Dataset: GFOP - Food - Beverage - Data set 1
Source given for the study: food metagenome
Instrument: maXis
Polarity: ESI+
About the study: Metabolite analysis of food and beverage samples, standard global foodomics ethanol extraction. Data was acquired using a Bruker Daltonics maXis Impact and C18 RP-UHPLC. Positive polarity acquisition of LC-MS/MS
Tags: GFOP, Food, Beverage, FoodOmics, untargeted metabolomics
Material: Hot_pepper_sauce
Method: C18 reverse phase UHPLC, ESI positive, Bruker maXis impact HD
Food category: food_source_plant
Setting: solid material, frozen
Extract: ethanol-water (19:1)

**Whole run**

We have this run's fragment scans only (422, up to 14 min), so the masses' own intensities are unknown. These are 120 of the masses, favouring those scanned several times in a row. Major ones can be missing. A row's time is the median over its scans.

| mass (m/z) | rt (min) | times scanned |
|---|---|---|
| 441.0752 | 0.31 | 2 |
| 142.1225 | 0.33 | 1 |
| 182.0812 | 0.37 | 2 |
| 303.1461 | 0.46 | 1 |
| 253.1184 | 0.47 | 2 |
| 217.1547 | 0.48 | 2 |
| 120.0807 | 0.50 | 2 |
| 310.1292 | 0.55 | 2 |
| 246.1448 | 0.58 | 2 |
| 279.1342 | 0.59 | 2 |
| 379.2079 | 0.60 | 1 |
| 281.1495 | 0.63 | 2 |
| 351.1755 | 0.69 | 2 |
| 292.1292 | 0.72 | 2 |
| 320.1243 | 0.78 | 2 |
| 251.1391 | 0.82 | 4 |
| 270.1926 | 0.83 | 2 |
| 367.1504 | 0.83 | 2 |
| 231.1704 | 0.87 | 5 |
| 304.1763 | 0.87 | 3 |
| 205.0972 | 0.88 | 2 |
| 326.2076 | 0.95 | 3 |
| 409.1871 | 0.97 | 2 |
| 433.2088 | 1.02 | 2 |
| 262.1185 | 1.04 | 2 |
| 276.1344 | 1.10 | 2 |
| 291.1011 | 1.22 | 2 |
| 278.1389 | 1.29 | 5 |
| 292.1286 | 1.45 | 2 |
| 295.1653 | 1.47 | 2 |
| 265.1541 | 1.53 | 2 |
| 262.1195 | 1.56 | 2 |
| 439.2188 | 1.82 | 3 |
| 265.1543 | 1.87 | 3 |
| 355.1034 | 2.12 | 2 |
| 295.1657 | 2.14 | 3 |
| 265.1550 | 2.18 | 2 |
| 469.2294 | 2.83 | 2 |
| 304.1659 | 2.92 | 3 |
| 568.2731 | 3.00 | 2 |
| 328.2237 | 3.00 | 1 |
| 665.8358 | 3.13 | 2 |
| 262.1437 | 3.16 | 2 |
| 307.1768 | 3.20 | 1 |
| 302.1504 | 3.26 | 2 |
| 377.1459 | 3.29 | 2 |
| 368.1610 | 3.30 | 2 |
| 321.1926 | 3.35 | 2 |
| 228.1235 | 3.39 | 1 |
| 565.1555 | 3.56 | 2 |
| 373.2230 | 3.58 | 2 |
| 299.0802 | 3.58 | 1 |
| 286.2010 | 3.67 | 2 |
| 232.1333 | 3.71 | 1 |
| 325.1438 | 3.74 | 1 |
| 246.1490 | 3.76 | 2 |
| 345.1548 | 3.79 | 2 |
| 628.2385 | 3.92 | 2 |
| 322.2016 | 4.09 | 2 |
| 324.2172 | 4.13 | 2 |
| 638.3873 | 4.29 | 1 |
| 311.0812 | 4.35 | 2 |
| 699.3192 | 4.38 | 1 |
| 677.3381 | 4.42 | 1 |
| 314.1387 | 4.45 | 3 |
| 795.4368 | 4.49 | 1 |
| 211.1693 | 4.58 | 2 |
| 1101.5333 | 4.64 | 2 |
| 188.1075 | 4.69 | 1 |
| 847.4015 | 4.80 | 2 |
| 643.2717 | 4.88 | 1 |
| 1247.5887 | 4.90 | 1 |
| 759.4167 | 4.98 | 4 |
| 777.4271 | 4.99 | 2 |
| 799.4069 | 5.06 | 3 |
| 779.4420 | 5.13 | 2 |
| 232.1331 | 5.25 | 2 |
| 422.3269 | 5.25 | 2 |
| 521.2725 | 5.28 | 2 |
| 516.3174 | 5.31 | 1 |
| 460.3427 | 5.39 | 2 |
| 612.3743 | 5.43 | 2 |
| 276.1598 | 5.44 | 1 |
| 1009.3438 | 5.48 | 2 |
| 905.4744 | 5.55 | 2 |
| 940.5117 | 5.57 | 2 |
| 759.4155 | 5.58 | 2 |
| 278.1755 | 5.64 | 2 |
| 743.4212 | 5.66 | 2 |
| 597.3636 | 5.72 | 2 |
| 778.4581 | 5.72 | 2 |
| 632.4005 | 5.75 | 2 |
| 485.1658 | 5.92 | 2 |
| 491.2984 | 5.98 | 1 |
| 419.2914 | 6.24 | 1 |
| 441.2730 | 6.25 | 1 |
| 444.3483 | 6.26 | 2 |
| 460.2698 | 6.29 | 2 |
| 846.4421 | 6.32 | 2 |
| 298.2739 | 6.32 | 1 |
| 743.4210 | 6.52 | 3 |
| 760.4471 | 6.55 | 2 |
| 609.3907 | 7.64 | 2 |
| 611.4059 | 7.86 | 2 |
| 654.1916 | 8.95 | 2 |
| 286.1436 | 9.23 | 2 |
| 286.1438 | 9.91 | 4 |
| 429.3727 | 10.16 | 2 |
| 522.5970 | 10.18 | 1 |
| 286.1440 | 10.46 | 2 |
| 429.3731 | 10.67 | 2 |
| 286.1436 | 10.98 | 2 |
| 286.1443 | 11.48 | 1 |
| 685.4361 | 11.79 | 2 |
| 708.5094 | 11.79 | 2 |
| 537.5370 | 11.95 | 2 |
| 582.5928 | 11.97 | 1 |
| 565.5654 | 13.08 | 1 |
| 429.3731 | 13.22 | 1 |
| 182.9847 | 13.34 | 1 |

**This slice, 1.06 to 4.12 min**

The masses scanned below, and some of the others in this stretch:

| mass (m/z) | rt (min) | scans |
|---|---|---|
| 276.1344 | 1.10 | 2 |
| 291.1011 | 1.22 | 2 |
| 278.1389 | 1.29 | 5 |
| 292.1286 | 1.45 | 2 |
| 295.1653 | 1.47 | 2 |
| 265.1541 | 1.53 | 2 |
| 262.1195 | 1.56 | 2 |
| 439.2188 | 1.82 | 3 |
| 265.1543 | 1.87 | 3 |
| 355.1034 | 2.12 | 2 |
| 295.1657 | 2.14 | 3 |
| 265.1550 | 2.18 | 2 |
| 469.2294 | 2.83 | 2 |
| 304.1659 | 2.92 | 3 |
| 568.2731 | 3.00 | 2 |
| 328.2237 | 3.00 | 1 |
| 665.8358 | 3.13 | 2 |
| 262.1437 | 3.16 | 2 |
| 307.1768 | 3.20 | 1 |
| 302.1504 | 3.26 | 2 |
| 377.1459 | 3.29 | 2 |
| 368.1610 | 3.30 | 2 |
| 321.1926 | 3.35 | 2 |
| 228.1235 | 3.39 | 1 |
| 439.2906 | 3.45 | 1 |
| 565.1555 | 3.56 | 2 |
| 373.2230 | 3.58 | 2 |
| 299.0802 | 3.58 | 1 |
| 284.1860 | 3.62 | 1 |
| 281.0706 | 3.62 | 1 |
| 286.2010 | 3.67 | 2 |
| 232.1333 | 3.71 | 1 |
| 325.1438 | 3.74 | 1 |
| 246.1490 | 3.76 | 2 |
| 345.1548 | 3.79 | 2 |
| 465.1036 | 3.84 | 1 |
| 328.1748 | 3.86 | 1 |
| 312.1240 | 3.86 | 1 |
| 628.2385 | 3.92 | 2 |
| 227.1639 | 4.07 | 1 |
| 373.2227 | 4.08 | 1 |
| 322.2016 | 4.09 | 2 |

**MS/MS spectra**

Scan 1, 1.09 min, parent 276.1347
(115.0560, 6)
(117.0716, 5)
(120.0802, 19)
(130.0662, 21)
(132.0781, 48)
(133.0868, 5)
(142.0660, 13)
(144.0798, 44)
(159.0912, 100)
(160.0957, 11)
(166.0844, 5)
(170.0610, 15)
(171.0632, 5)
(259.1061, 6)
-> Composition C14H18N3O3+; not identified further. This ion alone may not settle the call. (p = 0.96).
Peak formulas, by exact mass: 120.0802 = C8H10N+ | 142.0660 = C10H8N+ | 144.0798 = C10H10N+ | 159.0912 = C10H11N2+

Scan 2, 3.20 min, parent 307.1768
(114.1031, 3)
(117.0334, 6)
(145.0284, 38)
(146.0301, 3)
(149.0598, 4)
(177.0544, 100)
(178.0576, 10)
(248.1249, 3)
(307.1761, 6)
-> C15H23N4O3+; most likely C15H22N4O3 as [M+H]+. No structure assigned. (p = 0.98).
Peak formulas, by exact mass: 117.0334 = C8H5O+ | 145.0284 = C9H5O2+ | 177.0544 = C10H9O3+ | 307.1761 = precursor

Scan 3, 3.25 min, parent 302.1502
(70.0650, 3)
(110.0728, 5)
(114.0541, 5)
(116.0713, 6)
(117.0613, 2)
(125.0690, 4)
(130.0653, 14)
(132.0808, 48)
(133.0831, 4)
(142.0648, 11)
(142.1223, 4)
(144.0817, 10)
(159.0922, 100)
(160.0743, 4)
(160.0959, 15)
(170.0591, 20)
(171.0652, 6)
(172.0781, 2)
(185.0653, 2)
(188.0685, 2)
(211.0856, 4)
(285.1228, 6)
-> Likely trp-pro, NC(Cc1c[nH]c2ccccc12)C(=O)N1CCCC1C(=O)O or a close isomer (C16H19N3O3, [M+H]+). (p = 0.85).
Peak formulas, by exact mass: 114.0541 = C5H8NO2+ | 116.0713 = C5H10NO2+ | 130.0653 = C9H8N+ | 132.0808 = C9H10N+ | 142.0648 = C10H8N+ | 142.1223 = C8H16NO+ | 144.0817 = C10H10N+ | 159.0922 = C10H11N2+ | 170.0591 = C11H8NO+ | 285.1228 = C16H17N2O3+

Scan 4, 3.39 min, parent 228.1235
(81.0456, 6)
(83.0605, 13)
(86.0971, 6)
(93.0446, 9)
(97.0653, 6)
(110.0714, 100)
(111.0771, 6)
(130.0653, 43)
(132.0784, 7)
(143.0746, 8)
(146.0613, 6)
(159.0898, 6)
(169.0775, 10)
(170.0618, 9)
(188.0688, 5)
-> Composition C11H18NO4+; not identified further. A better scan would help confirm this.

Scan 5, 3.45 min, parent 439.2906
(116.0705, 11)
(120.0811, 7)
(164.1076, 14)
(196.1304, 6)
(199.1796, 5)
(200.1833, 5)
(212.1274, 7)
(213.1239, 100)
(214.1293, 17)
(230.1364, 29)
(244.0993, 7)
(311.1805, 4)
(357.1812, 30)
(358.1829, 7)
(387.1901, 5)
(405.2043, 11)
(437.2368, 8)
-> Fragments with one fitting formula: 164.1076 C10H14NO+, 120.0811 C8H10N+, 116.0705 C5H10NO2+. Formula: undetermined. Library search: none.

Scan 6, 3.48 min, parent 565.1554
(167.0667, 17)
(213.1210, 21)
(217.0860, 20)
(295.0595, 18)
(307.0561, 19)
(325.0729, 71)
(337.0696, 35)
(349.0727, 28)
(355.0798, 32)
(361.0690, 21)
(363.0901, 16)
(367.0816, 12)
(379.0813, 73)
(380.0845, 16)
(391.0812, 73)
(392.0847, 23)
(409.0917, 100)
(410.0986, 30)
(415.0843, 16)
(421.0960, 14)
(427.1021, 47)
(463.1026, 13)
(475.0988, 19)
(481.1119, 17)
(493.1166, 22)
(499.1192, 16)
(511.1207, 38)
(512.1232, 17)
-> Composition C26H29O14+; not identified further.

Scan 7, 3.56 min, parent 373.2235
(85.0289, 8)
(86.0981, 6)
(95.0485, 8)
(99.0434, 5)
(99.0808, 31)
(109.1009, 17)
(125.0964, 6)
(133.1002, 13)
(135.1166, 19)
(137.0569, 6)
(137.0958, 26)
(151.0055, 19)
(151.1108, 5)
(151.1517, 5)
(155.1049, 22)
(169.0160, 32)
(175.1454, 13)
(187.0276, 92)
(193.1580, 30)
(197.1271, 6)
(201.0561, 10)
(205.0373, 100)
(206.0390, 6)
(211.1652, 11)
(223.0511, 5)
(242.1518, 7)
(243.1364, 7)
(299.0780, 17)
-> Composition C19H33O7+; not identified further. A better scan would help confirm this. Much of the strong signal is not assigned to this ion.

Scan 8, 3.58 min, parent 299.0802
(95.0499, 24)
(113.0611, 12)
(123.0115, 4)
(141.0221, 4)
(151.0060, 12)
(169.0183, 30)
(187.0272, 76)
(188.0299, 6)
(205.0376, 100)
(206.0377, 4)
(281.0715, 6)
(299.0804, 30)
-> Likely calcium adduct ion: CaC12H19O6+. (p = 0.54)

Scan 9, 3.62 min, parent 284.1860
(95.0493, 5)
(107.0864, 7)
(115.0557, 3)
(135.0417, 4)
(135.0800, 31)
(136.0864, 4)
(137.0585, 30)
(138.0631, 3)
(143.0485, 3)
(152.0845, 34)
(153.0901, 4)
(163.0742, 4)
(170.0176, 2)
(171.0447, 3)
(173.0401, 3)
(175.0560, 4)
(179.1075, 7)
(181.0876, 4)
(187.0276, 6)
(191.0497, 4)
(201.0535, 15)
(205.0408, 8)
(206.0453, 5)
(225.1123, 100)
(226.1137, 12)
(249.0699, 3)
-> Best ion formula, uncertain: C15H26NO4+. This ion alone may not settle the call. (p = 0.50).
Peak formulas, by exact mass: 95.0493 = C6H7O+ | 107.0864 = C8H11+ | 135.0800 = C9H11O+ | 179.1075 = C11H15O2+ | 225.1123 = C12H17O4+

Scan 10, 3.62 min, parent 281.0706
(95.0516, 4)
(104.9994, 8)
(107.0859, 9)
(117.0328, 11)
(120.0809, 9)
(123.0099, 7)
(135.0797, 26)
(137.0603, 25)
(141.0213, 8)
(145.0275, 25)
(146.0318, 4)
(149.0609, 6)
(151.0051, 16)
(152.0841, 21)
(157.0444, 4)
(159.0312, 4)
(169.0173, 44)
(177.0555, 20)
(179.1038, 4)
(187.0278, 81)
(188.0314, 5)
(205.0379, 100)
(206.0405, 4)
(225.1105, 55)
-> Likely calcium adduct ion: CaC12H17O5+. A better scan would help confirm this. (p = 0.68)

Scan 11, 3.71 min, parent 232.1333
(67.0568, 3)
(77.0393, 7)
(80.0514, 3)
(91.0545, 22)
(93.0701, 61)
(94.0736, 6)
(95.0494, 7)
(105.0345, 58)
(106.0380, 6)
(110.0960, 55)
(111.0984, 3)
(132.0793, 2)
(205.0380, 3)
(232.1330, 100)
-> Tentatively [(1R,5S)-8-azabicyclo[3.2.1]octan-3-yl] benzoate, O=C(OC1CC2CCC(C1)N2)c1ccccc1 (C14H17NO2, [M+H]+). (p = 0.70).
Peak formulas, by exact mass: 77.0393 = C6H5+ | 91.0545 = C7H7+ | 93.0701 = C7H9+ | 95.0494 = C6H7O+ | 110.0960 = C7H12N+ | 232.1330 = precursor
Candidates for C14H17NO2 [M+H]+, with the chance of each: [(1R,5S)-8-azabicyclo[3.2.1]octan-3-yl] benzoate, O=C(OC1CC2CCC(C1)N2)c1ccccc1: 0.70 | not listed: 0.30

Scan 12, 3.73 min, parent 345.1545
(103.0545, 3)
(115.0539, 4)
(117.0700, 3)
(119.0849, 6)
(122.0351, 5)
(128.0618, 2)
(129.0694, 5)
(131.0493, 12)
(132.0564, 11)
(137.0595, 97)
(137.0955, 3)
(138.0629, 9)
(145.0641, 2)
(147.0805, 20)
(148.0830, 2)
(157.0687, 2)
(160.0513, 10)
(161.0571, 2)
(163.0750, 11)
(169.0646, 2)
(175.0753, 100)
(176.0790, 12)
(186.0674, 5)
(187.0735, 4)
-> Composition C16H25O8+; not identified further. A better scan would help confirm this. (p = 0.93).
Peak formulas, by exact mass: 119.0849 = C9H11+ | 129.0694 = C10H9+ | 131.0493 = C9H7O+ | 132.0564 = C9H8O+• | 137.0595 = C8H9O2+ | 147.0805 = C10H11O+ | 160.0513 = C10H8O2+• | 163.0750 = C10H11O2+ | 175.0753 = C11H11O2+

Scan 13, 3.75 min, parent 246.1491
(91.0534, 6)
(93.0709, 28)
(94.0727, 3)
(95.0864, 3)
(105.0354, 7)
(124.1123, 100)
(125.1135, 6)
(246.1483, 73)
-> Candidate ion formulas, none certain: C15H20NO2+ 0.74. If right, neutral C15H19NO2, [M+H]+. If C15H20NO2+: fragments: 124.1123 C8H14N+, 91.0534 C7H7+. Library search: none.

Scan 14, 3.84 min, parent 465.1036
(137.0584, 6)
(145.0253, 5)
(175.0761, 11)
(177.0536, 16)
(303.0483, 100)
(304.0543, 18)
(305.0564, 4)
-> Composition C21H21O12+; not identified further.

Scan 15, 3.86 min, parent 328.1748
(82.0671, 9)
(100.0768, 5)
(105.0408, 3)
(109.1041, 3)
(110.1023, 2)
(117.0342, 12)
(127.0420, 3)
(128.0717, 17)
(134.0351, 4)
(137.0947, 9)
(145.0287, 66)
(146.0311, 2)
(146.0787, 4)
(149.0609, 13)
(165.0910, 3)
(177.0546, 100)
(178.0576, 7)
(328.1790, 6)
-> Candidate ion formulas, none certain: C16H26NO6+ 0.27. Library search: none.

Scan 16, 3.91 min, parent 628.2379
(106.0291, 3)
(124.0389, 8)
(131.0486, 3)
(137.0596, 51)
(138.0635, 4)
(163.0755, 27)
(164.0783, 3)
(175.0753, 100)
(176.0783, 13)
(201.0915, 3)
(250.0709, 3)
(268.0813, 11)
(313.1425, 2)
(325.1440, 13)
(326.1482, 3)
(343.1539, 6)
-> C32H38NO12+; most likely C32H37NO12 as [M+H]+. No structure assigned. (p = 0.70).
Peak formulas, by exact mass: 124.0389 = C6H6NO2+ | 137.0596 = C8H9O2+ | 163.0755 = C10H11O2+ | 175.0753 = C11H11O2+ | 268.0813 = C12H14NO6+ | 325.1440 = C20H21O4+ | 343.1539 = C20H23O5+

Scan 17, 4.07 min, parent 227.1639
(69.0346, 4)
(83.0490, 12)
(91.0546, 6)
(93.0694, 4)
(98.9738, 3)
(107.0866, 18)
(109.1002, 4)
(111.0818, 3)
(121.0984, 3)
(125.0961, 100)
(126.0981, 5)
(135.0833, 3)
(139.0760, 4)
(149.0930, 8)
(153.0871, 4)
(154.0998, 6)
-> Best ion formula, uncertain: C13H23O3+. This ion alone may not settle the call. (p = 0.86).
Peak formulas, by exact mass: 83.0490 = C5H7O+ | 91.0546 = C7H7+ | 109.1002 = C8H13+ | 125.0961 = C8H13O+

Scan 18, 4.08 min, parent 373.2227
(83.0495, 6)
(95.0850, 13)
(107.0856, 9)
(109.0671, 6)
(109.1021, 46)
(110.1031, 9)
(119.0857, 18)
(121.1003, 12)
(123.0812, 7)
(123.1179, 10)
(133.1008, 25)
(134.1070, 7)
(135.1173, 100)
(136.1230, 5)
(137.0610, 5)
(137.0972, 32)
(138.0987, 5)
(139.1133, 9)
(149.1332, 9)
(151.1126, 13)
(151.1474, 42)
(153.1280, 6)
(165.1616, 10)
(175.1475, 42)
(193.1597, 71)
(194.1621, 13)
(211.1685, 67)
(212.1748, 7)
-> C19H33O7+; most likely C19H32O7 as [M+H]+. No structure assigned. A better scan would help confirm this. (p = 0.87).
Peak formulas, by exact mass: 83.0495 = C5H7O+ | 95.0850 = C7H11+ | 107.0856 = C8H11+ | 109.1021 = C8H13+ | 119.0857 = C9H11+ | 121.1003 = C9H13+ | 123.0812 = C8H11O+ | 133.1008 = C10H13+ | 135.1173 = C10H15+ | 149.1332 = C11H17+ | 151.1126 = C10H15O+ | 151.1474 = C11H19+ | 153.1280 = C10H17O+ | 175.1475 = C13H19+ | 211.1685 = C13H23O2+

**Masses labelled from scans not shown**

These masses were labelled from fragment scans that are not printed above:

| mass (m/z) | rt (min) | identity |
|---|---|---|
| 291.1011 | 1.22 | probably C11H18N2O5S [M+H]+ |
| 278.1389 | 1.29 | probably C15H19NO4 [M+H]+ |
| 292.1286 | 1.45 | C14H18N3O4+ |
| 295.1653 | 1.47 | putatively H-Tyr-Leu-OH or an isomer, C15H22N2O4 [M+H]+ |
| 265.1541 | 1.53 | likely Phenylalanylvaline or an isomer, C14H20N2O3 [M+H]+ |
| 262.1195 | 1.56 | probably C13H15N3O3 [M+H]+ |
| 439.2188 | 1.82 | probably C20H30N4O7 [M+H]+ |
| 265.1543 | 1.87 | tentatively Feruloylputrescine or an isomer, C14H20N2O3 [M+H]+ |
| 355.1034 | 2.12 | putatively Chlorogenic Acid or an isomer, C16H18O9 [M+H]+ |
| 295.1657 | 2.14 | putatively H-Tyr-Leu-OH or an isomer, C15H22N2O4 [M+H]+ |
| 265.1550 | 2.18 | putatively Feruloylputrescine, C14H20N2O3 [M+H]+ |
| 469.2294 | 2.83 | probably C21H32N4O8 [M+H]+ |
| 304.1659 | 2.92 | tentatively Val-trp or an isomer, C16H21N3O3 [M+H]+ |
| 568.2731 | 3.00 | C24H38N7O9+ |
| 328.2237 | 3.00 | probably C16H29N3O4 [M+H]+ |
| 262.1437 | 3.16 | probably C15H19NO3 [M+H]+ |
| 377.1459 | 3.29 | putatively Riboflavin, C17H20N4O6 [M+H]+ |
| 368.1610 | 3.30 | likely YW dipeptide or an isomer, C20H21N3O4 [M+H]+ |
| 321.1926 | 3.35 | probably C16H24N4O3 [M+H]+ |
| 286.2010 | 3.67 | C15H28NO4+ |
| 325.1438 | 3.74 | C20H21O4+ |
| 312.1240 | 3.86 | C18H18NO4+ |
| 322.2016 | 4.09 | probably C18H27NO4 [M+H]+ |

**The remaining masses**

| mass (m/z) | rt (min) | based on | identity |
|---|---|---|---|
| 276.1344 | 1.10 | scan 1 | probably C14H18N3O3+ |
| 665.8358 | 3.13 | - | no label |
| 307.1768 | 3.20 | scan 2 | probably C15H22N4O3 [M+H]+ |
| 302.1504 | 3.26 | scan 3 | likely trp-pro or an isomer, C16H19N3O3 [M+H]+ |
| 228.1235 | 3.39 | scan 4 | probably C11H18NO4+ |
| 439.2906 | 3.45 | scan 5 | no label |
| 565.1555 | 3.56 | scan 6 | probably C26H29O14+ |
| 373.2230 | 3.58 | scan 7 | probably C19H33O7+ (the spectrum may be mixed) |
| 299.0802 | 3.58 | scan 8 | probably a calcium adduct ion |
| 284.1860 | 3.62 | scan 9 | tentatively C15H26NO4+ |
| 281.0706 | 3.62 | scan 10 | probably a calcium adduct ion |
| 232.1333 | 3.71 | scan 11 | tentatively [(1R,5S)-8-azabicyclo[3.2.1]octan-3-yl] benzoate, C14H17NO2 [M+H]+ |
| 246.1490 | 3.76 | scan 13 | no label |
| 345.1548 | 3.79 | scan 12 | probably C16H25O8+ |
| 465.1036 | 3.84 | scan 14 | probably C21H21O12+ |
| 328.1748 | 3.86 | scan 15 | no label |
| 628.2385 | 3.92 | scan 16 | probably C32H37NO12 [M+H]+ |
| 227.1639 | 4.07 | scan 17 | tentatively C13H23O3+ |
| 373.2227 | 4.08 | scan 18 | probably C19H32O7 [M+H]+ |